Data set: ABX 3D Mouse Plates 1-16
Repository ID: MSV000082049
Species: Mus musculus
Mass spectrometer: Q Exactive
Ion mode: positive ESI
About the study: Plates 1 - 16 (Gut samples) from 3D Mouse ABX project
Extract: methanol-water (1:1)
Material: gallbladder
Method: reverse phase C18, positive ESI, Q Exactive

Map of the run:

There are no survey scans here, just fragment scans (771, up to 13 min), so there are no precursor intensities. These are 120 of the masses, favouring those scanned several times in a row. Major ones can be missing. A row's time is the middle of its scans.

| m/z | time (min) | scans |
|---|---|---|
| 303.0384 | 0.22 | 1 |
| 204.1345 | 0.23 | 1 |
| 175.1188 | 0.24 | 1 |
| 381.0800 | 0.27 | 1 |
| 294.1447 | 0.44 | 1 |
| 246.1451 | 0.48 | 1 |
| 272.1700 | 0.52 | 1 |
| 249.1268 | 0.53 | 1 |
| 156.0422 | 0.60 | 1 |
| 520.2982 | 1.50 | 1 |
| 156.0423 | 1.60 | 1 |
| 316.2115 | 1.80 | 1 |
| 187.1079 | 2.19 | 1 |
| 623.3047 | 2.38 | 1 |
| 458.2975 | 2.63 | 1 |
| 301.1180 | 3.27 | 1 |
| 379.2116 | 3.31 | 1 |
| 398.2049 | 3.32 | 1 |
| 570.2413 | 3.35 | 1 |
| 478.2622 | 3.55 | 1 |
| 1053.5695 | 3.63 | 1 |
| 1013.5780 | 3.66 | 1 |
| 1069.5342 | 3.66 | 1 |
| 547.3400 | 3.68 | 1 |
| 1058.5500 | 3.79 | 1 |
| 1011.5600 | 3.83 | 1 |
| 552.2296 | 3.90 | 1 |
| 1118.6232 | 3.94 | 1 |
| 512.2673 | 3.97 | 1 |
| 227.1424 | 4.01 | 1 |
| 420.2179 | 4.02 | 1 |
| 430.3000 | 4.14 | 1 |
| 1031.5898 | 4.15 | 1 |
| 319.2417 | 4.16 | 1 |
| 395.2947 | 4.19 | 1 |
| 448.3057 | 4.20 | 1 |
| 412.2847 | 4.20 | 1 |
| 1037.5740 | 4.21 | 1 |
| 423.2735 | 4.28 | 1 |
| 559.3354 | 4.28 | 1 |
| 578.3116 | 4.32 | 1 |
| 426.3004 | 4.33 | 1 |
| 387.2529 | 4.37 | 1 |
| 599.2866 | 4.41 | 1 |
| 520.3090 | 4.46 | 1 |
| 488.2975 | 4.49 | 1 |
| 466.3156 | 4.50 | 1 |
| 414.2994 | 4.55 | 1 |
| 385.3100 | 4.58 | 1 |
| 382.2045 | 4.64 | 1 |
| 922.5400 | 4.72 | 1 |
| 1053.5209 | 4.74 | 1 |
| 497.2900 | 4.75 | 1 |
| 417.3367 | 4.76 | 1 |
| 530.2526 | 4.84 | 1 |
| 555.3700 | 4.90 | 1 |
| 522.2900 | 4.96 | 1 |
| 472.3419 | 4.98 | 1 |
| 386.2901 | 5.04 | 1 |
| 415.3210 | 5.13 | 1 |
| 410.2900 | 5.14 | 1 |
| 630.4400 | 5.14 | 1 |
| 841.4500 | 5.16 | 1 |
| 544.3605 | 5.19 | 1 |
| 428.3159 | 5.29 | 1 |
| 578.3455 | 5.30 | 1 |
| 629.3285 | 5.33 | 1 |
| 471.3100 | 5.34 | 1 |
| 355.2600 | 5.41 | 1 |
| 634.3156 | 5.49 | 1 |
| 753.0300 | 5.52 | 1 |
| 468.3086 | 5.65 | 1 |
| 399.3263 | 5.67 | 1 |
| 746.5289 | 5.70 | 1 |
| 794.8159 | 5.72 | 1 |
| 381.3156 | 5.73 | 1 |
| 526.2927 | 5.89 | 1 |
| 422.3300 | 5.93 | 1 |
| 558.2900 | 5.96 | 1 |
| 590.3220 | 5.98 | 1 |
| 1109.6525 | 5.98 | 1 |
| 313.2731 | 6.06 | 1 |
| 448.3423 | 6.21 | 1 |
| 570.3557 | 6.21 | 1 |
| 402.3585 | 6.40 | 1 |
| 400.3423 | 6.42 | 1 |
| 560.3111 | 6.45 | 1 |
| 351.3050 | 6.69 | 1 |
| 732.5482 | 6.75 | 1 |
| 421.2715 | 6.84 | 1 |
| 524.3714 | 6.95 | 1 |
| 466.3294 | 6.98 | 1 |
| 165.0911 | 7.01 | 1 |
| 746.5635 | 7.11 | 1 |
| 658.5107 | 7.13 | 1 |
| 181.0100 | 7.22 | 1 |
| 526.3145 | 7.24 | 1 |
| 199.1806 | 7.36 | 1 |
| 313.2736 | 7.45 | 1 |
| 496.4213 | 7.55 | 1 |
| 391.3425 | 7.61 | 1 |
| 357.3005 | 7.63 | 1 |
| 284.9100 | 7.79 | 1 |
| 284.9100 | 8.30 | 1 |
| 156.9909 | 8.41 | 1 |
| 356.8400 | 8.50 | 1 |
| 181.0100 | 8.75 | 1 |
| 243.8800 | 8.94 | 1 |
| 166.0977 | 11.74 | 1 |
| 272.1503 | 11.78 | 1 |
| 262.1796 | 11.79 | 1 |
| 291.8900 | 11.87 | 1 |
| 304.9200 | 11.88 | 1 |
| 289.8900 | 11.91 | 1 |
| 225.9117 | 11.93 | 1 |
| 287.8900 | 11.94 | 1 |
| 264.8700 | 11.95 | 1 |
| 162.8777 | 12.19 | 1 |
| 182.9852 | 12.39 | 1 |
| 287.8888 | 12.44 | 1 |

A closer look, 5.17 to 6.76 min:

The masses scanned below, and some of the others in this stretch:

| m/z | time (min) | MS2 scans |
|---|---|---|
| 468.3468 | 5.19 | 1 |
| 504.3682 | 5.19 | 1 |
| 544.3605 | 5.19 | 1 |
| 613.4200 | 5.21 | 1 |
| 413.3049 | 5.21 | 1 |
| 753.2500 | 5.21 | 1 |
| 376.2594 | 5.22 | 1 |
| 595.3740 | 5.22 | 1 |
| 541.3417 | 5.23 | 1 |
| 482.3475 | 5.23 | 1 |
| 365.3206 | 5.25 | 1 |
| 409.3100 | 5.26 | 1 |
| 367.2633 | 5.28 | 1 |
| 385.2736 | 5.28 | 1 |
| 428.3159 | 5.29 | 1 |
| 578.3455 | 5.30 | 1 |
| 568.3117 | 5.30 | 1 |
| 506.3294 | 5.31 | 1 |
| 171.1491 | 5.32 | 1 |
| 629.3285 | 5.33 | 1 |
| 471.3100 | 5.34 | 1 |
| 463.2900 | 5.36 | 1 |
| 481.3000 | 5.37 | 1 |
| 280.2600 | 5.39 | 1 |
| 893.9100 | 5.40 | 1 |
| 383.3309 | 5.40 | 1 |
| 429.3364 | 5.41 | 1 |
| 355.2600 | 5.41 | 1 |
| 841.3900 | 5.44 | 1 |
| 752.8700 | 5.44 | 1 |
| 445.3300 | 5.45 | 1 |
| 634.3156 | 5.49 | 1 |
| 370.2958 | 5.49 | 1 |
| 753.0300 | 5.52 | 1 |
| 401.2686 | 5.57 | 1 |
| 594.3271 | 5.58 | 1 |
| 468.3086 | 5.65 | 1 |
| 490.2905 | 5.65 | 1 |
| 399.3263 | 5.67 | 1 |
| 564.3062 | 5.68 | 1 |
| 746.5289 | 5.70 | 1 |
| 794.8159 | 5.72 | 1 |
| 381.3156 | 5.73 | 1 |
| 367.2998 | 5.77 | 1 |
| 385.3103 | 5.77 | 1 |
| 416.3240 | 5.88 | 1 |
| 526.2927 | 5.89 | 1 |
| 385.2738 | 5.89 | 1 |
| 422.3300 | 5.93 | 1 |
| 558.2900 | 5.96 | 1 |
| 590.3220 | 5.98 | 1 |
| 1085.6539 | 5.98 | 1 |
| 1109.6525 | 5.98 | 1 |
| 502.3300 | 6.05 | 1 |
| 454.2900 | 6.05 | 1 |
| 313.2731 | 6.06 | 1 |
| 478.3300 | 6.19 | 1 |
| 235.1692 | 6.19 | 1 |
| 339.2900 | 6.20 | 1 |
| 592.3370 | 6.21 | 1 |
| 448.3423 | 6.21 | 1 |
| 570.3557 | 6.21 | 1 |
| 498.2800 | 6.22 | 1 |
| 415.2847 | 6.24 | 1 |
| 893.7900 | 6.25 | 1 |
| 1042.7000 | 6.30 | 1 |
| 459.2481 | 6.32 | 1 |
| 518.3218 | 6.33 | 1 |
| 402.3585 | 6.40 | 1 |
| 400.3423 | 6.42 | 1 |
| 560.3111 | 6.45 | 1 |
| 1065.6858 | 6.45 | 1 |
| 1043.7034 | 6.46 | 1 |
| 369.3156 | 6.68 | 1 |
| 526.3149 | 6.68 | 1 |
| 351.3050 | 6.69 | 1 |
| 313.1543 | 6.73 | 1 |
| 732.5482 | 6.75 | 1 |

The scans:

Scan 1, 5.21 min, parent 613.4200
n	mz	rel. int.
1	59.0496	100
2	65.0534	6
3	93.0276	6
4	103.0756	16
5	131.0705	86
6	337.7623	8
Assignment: Formula candidates: C36H57N2O6+ 0.13. Fragments with one fitting formula: 131.0705 C6H11O3+, 103.0756 C5H11O2+, 59.0496 C3H7O+.

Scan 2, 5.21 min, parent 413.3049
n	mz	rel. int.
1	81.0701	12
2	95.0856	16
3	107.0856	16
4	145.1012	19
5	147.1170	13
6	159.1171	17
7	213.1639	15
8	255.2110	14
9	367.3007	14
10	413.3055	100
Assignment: Level 3: related to the [M+H-2H2O]+ ion of a known compound, CC(C=CC(=O)O)C1CCC2C3CCC4CC(O)CCC4(C)C3CC(O)C12C, with +C3H6O (+58.0419 Da). (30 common, 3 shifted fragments) Ion formula C27H41O3+. The formula is firmer than the structure.
Assigned peaks: 95.0856 C7H11+ | 107.0856 C8H11+ | 145.1012 C11H13+ | 147.1170 C11H15+ | 159.1171 C12H15+ | 213.1639 C16H21+ | 255.2110 C19H27+ (loss of C8H14O3) | 367.3007 C26H39O+ (loss of CH2O2) | 413.3055 C27H41O3+ (precursor)

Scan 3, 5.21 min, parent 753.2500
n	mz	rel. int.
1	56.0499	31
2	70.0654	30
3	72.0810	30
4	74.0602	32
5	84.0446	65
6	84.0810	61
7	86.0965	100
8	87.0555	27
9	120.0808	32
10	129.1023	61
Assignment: Fragments with one fitting formula: 129.1023 C6H13N2O+, 120.0808 C8H10N+, 87.0555 C3H7N2O+, 86.0965 C5H12N+, 84.0810 C5H10N+, 84.0446 C4H6NO+, 74.0602 C3H8NO+, 72.0810 C4H10N+, 70.0654 C4H8N+, 56.0499 C3H6N+. Possible markers: 120.0808 (phenylalanine immonium), 86.0965 (leucine or isoleucine immonium), 84.0810 (lysine or pipecolate immonium).

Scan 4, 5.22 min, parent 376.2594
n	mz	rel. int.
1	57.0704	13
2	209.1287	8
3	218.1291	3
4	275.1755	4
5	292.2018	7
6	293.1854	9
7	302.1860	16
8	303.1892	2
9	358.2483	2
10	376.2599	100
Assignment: [M+H]+ of C21H33N3O3, probably CC(C)(C)C(=O)Nc1cc(NC(=O)C(C)(C)C)cc(NC(=O)C(C)(C)C)c1.
Assigned peaks: 57.0704 C4H9+ (piece *C(C)(C)C) | 209.1287 C11H17N2O2+ (loss of C10H17NO) | 218.1291 C12H16N3O+ (loss of C9H18O2) | 275.1755 C16H23N2O2+ (piece *c1cc(NC(=O)C(C)(C)C)cc(NC(=O)C(C)(C)C)c1) | 292.2018 C16H26N3O2+ (piece *Nc1cc(NC(=O)C(C)(C)C)cc(NC(=O)C(C)(C)C)c1) | 293.1854 C16H25N2O3+ (loss of C5H9N) | 302.1860 C17H24N3O2+ (loss of C4H10O) | 358.2483 C21H32N3O2+ (loss of H2O) | 376.2599 C21H34N3O3+ (precursor)
Possible structures for C21H33N3O3 [M+H]+ (probability): CC(C)(C)C(=O)Nc1cc(NC(=O)C(C)(C)C)cc(NC(=O)C(C)(C)C)c1 74% | not listed 26%

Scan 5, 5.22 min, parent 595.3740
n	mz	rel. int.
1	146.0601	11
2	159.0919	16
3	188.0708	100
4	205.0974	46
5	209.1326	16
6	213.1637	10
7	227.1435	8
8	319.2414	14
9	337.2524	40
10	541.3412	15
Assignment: Trp-CA, C35H50N2O6, [M+H]+, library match (level 2). SMILES CC(CCC(=O)NC(Cc1c[nH]c2ccccc12)C(=O)O)C1CCC2C3C(O)CC4CC(O)CCC4(C)C3CC(O)C12C.
Assigned peaks: 146.0601 C9H8NO+ | 159.0919 C10H11N2+ tryptophan immonium | 188.0708 C11H10NO2+ (piece *C(Cc1c[nH]c2ccccc12)C(=O)O) | 205.0974 C11H13N2O2+ (piece *NC(Cc1c[nH]c2ccccc12)C(=O)O) | 209.1326 C16H17+ | 213.1637 C16H21+ | 227.1435 C16H19O+ | 319.2414 C24H31+ | 337.2524 C24H33O+ | 541.3412 C35H45N2O3+ (loss of 3 H2O)

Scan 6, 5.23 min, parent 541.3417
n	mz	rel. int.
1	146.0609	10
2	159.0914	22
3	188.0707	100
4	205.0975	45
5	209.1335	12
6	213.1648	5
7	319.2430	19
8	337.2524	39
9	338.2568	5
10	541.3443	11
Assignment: Ion formula probably C35H45N2O3+. Another ion of the same compound would help confirm this.
Assigned peaks: 146.0609 C9H8NO+ | 159.0914 C10H11N2+ | 188.0707 C11H10NO2+ | 205.0975 C11H13N2O2+ | 209.1335 C16H17+ | 213.1648 C16H21+ | 319.2430 C24H31+ | 337.2524 C24H33O+ | 541.3443 C35H45N2O3+ (precursor)

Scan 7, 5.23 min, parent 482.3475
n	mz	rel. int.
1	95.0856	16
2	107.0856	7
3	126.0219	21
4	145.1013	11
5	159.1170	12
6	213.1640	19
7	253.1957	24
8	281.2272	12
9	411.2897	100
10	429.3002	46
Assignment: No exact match. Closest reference: trihydroxycholestanoic acid, CC(CCCC(C)C1CCC2C3C(O)CC4CC(O)CCC4(C)C3CC(O)C12C)C(=O)O ([M+NH4]+ 468.3684), shifted by +13.9793 (+O -H2). 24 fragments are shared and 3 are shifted. Likely C27H44O6, observed as [M+NH4]+. Probably CH2 oxidized to a carbonyl; the site is not known. The scaffold is a hypothesis.
Assigned peaks: 95.0856 C7H11+ | 107.0856 C8H11+ | 145.1013 C11H13+ | 159.1170 C12H15+ | 213.1640 C16H21+ | 253.1957 C19H25+ | 411.2897 C27H39O3+ | 429.3002 C27H41O4+ (loss of 2 H2O + NH3)

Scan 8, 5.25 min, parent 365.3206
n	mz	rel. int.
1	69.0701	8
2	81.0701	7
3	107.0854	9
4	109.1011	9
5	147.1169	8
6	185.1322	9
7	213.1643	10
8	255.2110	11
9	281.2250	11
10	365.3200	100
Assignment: Ion formula probably C27H41+. Another ion of the same compound would help confirm this.
Assigned peaks: 69.0701 C5H9+ | 81.0701 C6H9+ | 107.0854 C8H11+ | 109.1011 C8H13+ | 147.1169 C11H15+ | 185.1322 C14H17+ (loss of C13H24) | 213.1643 C16H21+ (loss of C11H20) | 255.2110 C19H27+ (loss of C8H14) | 365.3200 C27H41+ (precursor)

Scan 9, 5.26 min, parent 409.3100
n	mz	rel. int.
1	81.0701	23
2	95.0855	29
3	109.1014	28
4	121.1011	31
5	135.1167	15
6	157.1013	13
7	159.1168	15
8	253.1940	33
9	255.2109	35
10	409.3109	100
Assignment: Ion formula probably C28H41O2+. This spectrum alone may not be enough to confirm it.
Assigned peaks: 81.0701 C6H9+ | 95.0855 C7H11+ | 109.1014 C8H13+ | 121.1011 C9H13+ | 135.1167 C10H15+ | 157.1013 C12H13+ | 159.1168 C12H15+ | 255.2109 C19H27+ (loss of C9H14O2) | 409.3109 C28H41O2+ (precursor)

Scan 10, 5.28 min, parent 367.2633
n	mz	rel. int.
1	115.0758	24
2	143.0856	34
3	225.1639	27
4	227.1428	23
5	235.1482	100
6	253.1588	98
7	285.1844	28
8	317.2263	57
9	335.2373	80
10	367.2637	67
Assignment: Likely formula C25H38O4 ([M+H-2H2O]+, ion C25H35O2+).
Assigned peaks: 115.0758 C6H11O2+ | 143.0856 C11H11+ | 225.1639 C17H21+ (loss of C8H14O2) | 227.1428 C16H19O+ (loss of C9H16O) | 235.1482 C18H19+ (loss of C7H16O2) | 253.1588 C18H21O+ (loss of C7H14O) | 285.1844 C19H25O2+ (loss of C6H10) | 317.2263 C24H29+ | 335.2373 C24H31O+ (loss of CH4O) | 367.2637 C25H35O2+ (precursor)

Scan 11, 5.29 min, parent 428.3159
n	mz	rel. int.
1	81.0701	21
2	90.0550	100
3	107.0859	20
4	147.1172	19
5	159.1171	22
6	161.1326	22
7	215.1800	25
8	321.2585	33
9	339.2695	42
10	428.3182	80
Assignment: Likely formula C27H45NO5 ([M+H-2H2O]+, ion C27H42NO3+).
Assigned peaks: 81.0701 C6H9+ | 90.0550 C3H8NO2+ | 107.0859 C8H11+ | 147.1172 C11H15+ | 159.1171 C12H15+ | 161.1326 C12H17+ | 215.1800 C16H23+ | 321.2585 C24H33+ (loss of C3H9NO3) | 339.2695 C24H35O+ (loss of C3H7NO2) | 428.3182 C27H42NO3+ (precursor)
Possible structures for C27H45NO5 [M+H-2H2O]+ (probability): Ala-DCA, CC(NC(=O)CCC(C)C1CCC2C3CCC4CC(O)CCC4(C)C3CC(O)C12C)C(=O)O 14% | Ala-HDCA, CC(NC(=O)CCC(C)C1CCC2C3CC(O)C4CC(O)CCC4(C)C3CCC12C)C(=O)O (in silico) 9% | Alanine conjugated chenodeoxycholic acid, CC(NC(=O)CCC(C)C1CCC2C3C(O)CC4CC(O)CCC4(C)C3CCC12C)C(=O)O 8% | not listed 69%

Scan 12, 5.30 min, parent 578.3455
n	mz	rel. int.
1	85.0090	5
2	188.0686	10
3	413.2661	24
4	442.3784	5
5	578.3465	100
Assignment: [M+Na]+ of C33H49NO6; probably Phe-CA, CC(CCC(=O)NC(Cc1ccccc1)C(=O)O)C1CCC2C3C(O)CC4CC(O)CCC4(C)C3CC(O)C12C or a near isomer.
Assigned peaks: 188.0686 C9H11NNaO2+ | 413.2661 C24H38NaO4+ (loss of C9H11NO2) | 578.3465 C33H49NNaO6+ (precursor)
Possible structures for C33H49NO6 [M+Na]+ (probability): Phe-CA, CC(CCC(=O)NC(Cc1ccccc1)C(=O)O)C1CCC2C3C(O)CC4CC(O)CCC4(C)C3CC(O)C12C 35% | CC(CCC(=O)NCC(=O)OCc1ccccc1)C1CCC2C3C(O)CC4CC(O)CCC4(C)C3CC(O)C12C 11% | COC(=O)C(NC(=O)CCC(C)C1CCC2C3C(O)CC4CC(O)CCC4(C)C3CC(O)C12C)c1ccccc1 6% | Phe-gMCA, CC(CCC(=O)NC(Cc1ccccc1)C(=O)O)C1CCC2C3C(O)C(O)C4CC(O)CCC4(C)C3CCC12C (in silico) 3% | not listed 45%

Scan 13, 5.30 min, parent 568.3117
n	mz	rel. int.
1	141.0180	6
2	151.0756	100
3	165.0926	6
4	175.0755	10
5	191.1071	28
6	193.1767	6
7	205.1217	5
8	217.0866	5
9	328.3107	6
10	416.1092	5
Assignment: Ion formula probably C29H46NO10+.
Assigned peaks: 141.0180 C6H5O4+ | 151.0756 C9H11O2+ | 175.0755 C11H11O2+ | 191.1071 C12H15O2+ | 205.1217 C13H17O2+ | 217.0866 C13H13O3+

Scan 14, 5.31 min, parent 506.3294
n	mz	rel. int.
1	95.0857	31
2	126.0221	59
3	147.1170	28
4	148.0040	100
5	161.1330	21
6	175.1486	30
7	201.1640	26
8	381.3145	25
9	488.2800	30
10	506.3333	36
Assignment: Likely formula C29H51NO6S ([M+H-2H2O]+, ion C29H48NO4S+). This scan alone may not settle the call.
Assigned peaks: 95.0857 C7H11+ | 126.0221 C2H8NO3S+ | 147.1170 C11H15+ | 161.1330 C12H17+ | 175.1486 C13H19+ | 201.1640 C15H21+ | 381.3145 C27H41O+ (loss of C2H7NO3S) | 506.3333 C29H48NO4S+ (precursor)
Possible structures for C29H51NO6S [M+H-2H2O]+ (probability): 3alpha,7alpha-dihydroxy-5beta-cholestan-26-oyl taurine, CC(CCCC(C)C1CCC2C3C(O)CC4CC(O)CCC4(C)C3CCC12C)C(=O)NCCS(=O)(=O)O 44% | not listed 56%

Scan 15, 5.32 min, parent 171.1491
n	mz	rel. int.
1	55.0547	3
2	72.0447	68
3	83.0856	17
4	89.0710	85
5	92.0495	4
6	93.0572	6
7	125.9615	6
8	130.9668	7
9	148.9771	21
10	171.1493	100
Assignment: [M+H]+ of C9H18N2O; best candidate, uncertain: 3-Cyclohexyl-1,1-dimethylurea, CN(C)C(=O)NC1CCCCC1.
Assigned peaks: 72.0447 C3H6NO+ (loss of C6H13N) | 83.0856 C6H11+ (loss of C3H8N2O) | 89.0710 C3H9N2O+ (loss of C6H10) | 92.0495 C6H6N+ | 171.1493 C9H19N2O+ (precursor)
Possible structures for C9H18N2O [M+H]+ (probability): 3-Cyclohexyl-1,1-dimethylurea, CN(C)C(=O)NC1CCCCC1 57% | not listed 43%

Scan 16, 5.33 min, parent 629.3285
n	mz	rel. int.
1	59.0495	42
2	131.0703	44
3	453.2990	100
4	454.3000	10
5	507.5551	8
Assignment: Likely formula C33H50O10 ([M+Na]+, ion C33H50NaO10+).
Assigned peaks: 59.0495 C3H7O+ | 131.0703 C6H11O3+ | 453.2990 C27H42NaO4+ (loss of C6H8O6)
Possible structures for C33H50O10 [M+Na]+ (probability): C=C1CCC(O)CC1=CC=C1CCCC2(C)C1CCC2C(C)CC(OC1OC(C(=O)O)C(O)C(O)C1O)C(=O)C(C)(C)O 18% | not listed 82%

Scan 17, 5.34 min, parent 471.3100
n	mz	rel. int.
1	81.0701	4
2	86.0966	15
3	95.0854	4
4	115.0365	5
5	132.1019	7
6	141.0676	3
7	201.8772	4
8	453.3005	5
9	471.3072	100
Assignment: Losses from the precursor: H2O to 453.3005. Fragments with one fitting formula: 132.1019 C6H14NO2+, 95.0854 C7H11+, 86.0966 C5H12N+, 81.0701 C6H9+. Possible markers: 86.0966 (leucine or isoleucine immonium).

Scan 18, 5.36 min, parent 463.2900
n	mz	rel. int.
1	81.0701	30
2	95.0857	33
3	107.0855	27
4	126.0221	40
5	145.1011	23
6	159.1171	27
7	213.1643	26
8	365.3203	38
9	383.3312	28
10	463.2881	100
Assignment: Fragments with one fitting formula: 159.1171 C12H15+, 145.1011 C11H13+, 107.0855 C8H11+, 95.0857 C7H11+, 81.0701 C6H9+.

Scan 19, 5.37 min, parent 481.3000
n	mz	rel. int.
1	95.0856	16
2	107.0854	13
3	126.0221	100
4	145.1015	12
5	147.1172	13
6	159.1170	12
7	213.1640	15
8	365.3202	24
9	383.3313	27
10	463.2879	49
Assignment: Formula candidates: C28H41N4OS+ 0.39. Fragments with one fitting formula: 159.1170 C12H15+, 147.1172 C11H15+, 145.1015 C11H13+, 107.0854 C8H11+, 95.0856 C7H11+.

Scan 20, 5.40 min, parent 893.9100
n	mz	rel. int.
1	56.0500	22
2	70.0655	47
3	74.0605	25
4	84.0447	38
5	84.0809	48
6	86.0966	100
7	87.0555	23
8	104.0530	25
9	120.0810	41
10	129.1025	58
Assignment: Fragments with one fitting formula: 129.1025 C6H13N2O+, 120.0810 C8H10N+, 87.0555 C3H7N2O+, 86.0966 C5H12N+, 84.0809 C5H10N+, 84.0447 C4H6NO+, 74.0605 C3H8NO+, 70.0655 C4H8N+, 56.0500 C3H6N+. Possible markers: 120.0810 (phenylalanine immonium), 86.0966 (leucine or isoleucine immonium), 84.0809 (lysine or pipecolate immonium).

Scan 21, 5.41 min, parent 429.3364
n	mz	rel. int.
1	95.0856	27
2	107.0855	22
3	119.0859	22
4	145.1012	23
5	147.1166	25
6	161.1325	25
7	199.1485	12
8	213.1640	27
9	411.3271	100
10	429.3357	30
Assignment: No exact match. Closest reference: Lithocholic acid, CC(CCC(=O)O)C1CCC2C3CCC4CC(O)CCC4(C)C3CCC12C ([M+H-2H2O]+ 341.2839), shifted by +88.0524 (+C4H8O2). 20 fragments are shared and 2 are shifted. Ion formula C28H45O3+. The scaffold is a hypothesis.
Assigned peaks: 95.0856 C7H11+ | 107.0855 C8H11+ | 119.0859 C9H11+ | 145.1012 C11H13+ | 147.1166 C11H15+ | 161.1325 C12H17+ | 199.1485 C15H19+ | 213.1640 C16H21+ | 411.3271 C28H43O2+ (loss of H2O) | 429.3357 C28H45O3+ (precursor)

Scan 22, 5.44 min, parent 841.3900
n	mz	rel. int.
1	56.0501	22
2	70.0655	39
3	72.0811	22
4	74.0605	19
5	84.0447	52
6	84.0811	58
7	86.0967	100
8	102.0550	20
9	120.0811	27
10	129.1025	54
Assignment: Fragments with one fitting formula: 129.1025 C6H13N2O+, 120.0811 C8H10N+, 102.0550 C4H8NO2+, 86.0967 C5H12N+, 84.0811 C5H10N+, 84.0447 C4H6NO+, 74.0605 C3H8NO+, 72.0811 C4H10N+, 70.0655 C4H8N+, 56.0501 C3H6N+. Possible markers: 120.0811 (phenylalanine immonium), 86.0967 (leucine or isoleucine immonium), 84.0811 (lysine or pipecolate immonium).

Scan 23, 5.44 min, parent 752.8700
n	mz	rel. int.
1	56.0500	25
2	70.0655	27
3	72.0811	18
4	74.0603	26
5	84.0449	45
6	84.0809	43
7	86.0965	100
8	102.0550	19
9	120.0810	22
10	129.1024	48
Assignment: Fragments with one fitting formula: 129.1024 C6H13N2O+, 120.0810 C8H10N+, 102.0550 C4H8NO2+, 86.0965 C5H12N+, 84.0809 C5H10N+, 84.0449 C4H6NO+, 74.0603 C3H8NO+, 72.0811 C4H10N+, 70.0655 C4H8N+, 56.0500 C3H6N+. Possible markers: 120.0810 (phenylalanine immonium), 86.0965 (leucine or isoleucine immonium), 84.0809 (lysine or pipecolate immonium).

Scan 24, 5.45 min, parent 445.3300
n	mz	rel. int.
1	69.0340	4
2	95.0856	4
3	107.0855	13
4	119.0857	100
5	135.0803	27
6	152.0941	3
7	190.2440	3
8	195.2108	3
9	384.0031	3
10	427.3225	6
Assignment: Formula candidates: C28H45O4+ 0.89. Under C28H45O4+: peaks explained: 427.3225 C28H43O3+, 135.0803 C9H11O+, 119.0857 C9H11+, 107.0855 C8H11+, 95.0856 C7H11+, 69.0340 C4H5O+.

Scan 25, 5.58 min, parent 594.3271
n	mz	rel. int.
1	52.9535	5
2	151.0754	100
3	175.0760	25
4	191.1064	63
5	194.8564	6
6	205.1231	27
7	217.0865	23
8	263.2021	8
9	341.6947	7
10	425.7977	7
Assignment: Likely formula C31H44O10 ([M+NH4]+, ion C31H48NO10+). This scan alone may not settle the call.
Assigned peaks: 151.0754 C9H11O2+ | 175.0760 C11H11O2+ | 191.1064 C12H15O2+ | 205.1231 C13H17O2+ | 217.0865 C13H13O3+

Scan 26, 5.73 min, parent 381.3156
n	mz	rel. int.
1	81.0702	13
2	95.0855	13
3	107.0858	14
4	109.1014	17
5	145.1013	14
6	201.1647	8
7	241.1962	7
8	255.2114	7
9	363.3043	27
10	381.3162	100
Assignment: Composition C27H41O+; not identified further.
Assigned peaks: 81.0702 C6H9+ | 95.0855 C7H11+ | 107.0858 C8H11+ | 109.1014 C8H13+ | 145.1013 C11H13+ | 201.1647 C15H21+ (loss of C12H20O) | 241.1962 C18H25+ (loss of C9H16O) | 255.2114 C19H27+ (loss of C8H14O) | 363.3043 C27H39+ (loss of H2O) | 381.3162 C27H41O+ (precursor)

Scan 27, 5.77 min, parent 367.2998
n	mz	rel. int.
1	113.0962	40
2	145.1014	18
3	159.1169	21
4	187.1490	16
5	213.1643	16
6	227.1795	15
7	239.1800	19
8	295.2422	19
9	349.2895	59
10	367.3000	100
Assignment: Composition C26H39O+; not identified further.
Assigned peaks: 113.0962 C7H13O+ | 145.1014 C11H13+ | 159.1169 C12H15+ | 187.1490 C14H19+ (loss of C12H20O) | 213.1643 C16H21+ (loss of C10H18O) | 227.1795 C17H23+ (loss of C9H16O) | 239.1800 C18H23+ (loss of C8H16O) | 295.2422 C22H31+ (loss of C4H8O) | 349.2895 C26H37+ (loss of H2O) | 367.3000 C26H39O+ (precursor)

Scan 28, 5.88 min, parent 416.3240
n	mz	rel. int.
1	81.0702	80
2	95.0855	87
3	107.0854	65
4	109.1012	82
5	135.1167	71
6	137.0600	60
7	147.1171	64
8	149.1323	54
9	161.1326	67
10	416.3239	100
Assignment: Ion formula probably C27H43O3+. The selected precursor is its M+1 isotope peak.

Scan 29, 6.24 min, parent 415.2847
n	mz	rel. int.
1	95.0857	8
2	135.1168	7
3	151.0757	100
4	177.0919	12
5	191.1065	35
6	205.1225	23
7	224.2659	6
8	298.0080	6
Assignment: Composition C26H39O4+; not identified further.
Assigned peaks: 95.0857 C7H11+ | 135.1168 C10H15+ | 151.0757 C9H11O2+ | 177.0919 C11H13O2+ | 191.1065 C12H15O2+ | 205.1225 C13H17O2+

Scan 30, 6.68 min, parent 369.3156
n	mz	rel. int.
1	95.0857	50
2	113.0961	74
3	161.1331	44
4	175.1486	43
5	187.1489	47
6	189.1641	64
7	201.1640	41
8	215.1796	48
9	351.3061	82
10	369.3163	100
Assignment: Composition C26H41O+; not identified further.
Assigned peaks: 95.0857 C7H11+ | 113.0961 C7H13O+ | 161.1331 C12H17+ | 175.1486 C13H19+ (loss of C13H22O) | 187.1489 C14H19+ (loss of C12H22O) | 189.1641 C14H21+ (loss of C12H20O) | 201.1640 C15H21+ (loss of C11H20O) | 215.1796 C16H23+ (loss of C10H18O) | 351.3061 C26H39+ (loss of H2O) | 369.3163 C26H41O+ (precursor)
Possible structures (probability): CCC(=O)CCC(C)C1CCC2C3CC=C4CC(O)CCC4(C)C3CCC12C as [M+H-H2O]+ 13% | CCC(=O)CCC(C)C1CCC2C3CC(O)C4CC(O)CCC4(C)C3CCC12C as [M+H-2H2O]+ (in silico) 4% | CCC(=O)CCC(C)C1CCC2C3C(O)CC4CC(O)CCC4(C)C3CCC12C as [M+H-2H2O]+ (in silico) 3% | not listed 80%

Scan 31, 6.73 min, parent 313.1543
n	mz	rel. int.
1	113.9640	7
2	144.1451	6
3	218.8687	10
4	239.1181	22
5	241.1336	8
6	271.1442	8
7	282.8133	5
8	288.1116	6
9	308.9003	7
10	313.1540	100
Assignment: [M+H]+ of C18H20N2O3; best candidate, uncertain: CCOC(=O)c1ncc2[nH]c3cccc(OC(C)C)c3c2c1C.

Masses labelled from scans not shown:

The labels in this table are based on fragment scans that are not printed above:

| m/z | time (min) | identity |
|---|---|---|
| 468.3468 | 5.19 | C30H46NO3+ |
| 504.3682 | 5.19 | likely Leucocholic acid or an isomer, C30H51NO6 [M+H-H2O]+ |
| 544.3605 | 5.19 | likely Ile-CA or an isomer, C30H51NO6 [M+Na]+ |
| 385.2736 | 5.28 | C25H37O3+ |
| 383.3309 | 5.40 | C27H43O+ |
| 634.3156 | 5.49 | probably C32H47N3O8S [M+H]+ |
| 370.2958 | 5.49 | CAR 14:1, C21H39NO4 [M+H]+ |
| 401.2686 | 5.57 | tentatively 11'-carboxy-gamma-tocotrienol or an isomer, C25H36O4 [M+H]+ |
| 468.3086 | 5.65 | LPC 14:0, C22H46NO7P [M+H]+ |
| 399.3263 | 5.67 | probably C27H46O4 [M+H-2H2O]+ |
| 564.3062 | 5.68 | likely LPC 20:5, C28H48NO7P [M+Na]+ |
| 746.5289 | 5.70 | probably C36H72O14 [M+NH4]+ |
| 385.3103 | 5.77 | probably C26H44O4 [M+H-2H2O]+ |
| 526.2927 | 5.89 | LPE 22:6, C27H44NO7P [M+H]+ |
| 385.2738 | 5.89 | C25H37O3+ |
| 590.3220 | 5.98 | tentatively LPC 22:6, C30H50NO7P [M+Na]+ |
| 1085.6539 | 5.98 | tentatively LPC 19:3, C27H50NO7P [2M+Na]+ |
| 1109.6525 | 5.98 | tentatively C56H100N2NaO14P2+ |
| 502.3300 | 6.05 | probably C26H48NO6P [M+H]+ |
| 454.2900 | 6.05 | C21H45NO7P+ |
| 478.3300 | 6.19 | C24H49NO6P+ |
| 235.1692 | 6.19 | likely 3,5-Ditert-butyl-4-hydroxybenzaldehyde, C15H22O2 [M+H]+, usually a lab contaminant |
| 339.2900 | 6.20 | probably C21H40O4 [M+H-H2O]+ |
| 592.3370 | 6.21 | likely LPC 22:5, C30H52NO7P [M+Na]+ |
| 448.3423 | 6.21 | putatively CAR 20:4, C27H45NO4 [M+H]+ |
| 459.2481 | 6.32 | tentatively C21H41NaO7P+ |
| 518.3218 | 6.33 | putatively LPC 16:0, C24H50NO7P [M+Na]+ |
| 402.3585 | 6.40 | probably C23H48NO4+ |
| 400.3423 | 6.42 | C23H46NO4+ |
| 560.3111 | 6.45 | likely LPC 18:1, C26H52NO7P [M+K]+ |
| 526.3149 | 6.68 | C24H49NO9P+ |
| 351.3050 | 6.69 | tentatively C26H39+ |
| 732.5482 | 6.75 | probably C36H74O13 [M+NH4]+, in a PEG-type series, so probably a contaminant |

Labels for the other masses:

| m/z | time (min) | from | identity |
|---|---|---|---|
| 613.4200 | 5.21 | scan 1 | unknown |
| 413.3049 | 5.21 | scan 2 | C27H41O3+ |
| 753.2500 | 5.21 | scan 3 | unknown |
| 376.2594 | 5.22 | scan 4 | likely CC(C)(C)C(=O)Nc1cc(NC(=O)C(C)(C)C)cc(NC(=O)C(C)(C)C)c1, C21H33N3O3 [M+H]+, usually a lab contaminant |
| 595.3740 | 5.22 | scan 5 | putatively Trp-CA, C35H50N2O6 [M+H]+ |
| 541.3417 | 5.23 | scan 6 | tentatively C35H45N2O3+ |
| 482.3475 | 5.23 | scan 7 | probably C27H44O6 [M+NH4]+ |
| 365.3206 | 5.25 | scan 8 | tentatively C27H41+ |
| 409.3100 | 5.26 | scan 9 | tentatively C28H41O2+ |
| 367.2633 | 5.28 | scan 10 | probably C25H38O4 [M+H-2H2O]+ |
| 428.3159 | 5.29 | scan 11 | probably C27H45NO5 [M+H-2H2O]+ |
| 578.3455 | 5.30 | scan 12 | likely Phe-CA or an isomer, C33H49NO6 [M+Na]+ |
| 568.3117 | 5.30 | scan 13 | tentatively C29H46NO10+ |
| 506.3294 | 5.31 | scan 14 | probably C29H51NO6S [M+H-2H2O]+ |
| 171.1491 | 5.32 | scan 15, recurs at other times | tentatively 3-Cyclohexyl-1,1-dimethylurea, C9H18N2O [M+H]+ (perhaps background, or a peak's tail) |
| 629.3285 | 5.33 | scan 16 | probably C33H50O10 [M+Na]+ |
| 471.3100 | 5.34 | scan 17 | unknown |
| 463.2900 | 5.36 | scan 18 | unknown |
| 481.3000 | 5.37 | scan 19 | unknown |
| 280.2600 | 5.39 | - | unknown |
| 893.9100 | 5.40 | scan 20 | unknown |
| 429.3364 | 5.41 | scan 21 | C28H45O3+ |
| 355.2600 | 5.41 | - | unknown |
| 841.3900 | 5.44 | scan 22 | unknown |
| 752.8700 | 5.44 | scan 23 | unknown |
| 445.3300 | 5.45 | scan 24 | unknown |
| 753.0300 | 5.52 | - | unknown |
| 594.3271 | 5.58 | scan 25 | probably C31H44O10 [M+NH4]+ |
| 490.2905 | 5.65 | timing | probably [M+Na]+ of the molecule that gives 468.3086 (LPC 14:0) |
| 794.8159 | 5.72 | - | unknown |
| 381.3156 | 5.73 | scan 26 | C27H41O+ |
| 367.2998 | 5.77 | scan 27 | C26H39O+ |
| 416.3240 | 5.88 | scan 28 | perhaps an isotope peak of C27H43O3+ |
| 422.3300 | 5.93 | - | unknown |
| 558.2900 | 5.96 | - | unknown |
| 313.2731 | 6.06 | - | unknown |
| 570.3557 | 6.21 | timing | probably [M+H]+ of the molecule that gives 592.3370 (likely LPC 22:5) |
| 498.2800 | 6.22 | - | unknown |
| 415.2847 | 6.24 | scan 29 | C26H39O4+ |
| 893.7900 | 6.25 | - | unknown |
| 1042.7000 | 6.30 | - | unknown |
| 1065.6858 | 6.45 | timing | probably [2M+Na]+ of the molecule that gives 560.3111 (likely LPC 18:1) |
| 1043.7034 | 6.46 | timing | probably [2M+H]+ of the molecule that gives 560.3111 (likely LPC 18:1) |
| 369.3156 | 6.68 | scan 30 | C26H41O+ |
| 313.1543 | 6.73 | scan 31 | tentatively CCOC(=O)c1ncc2[nH]c3cccc(OC(C)C)c3c2c1C, C18H20N2O3 [M+H]+ |

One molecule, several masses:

- At 5.65 min, 2 masses probably come from one molecule, LPC 14:0 (C22H46NO7P): 468.3086 [M+H]+ and 490.2905 [M+Na]+.
- At 6.21 min, 2 masses probably come from one molecule, likely LPC 22:5 (C30H52NO7P): 592.3370 [M+Na]+ and 570.3557 [M+H]+.
- At 6.45 min, 3 masses probably come from one molecule, likely LPC 18:1 (C26H52NO7P): 560.3111 [M+K]+, 1043.7034 [2M+H]+ and 1065.6858 [2M+Na]+.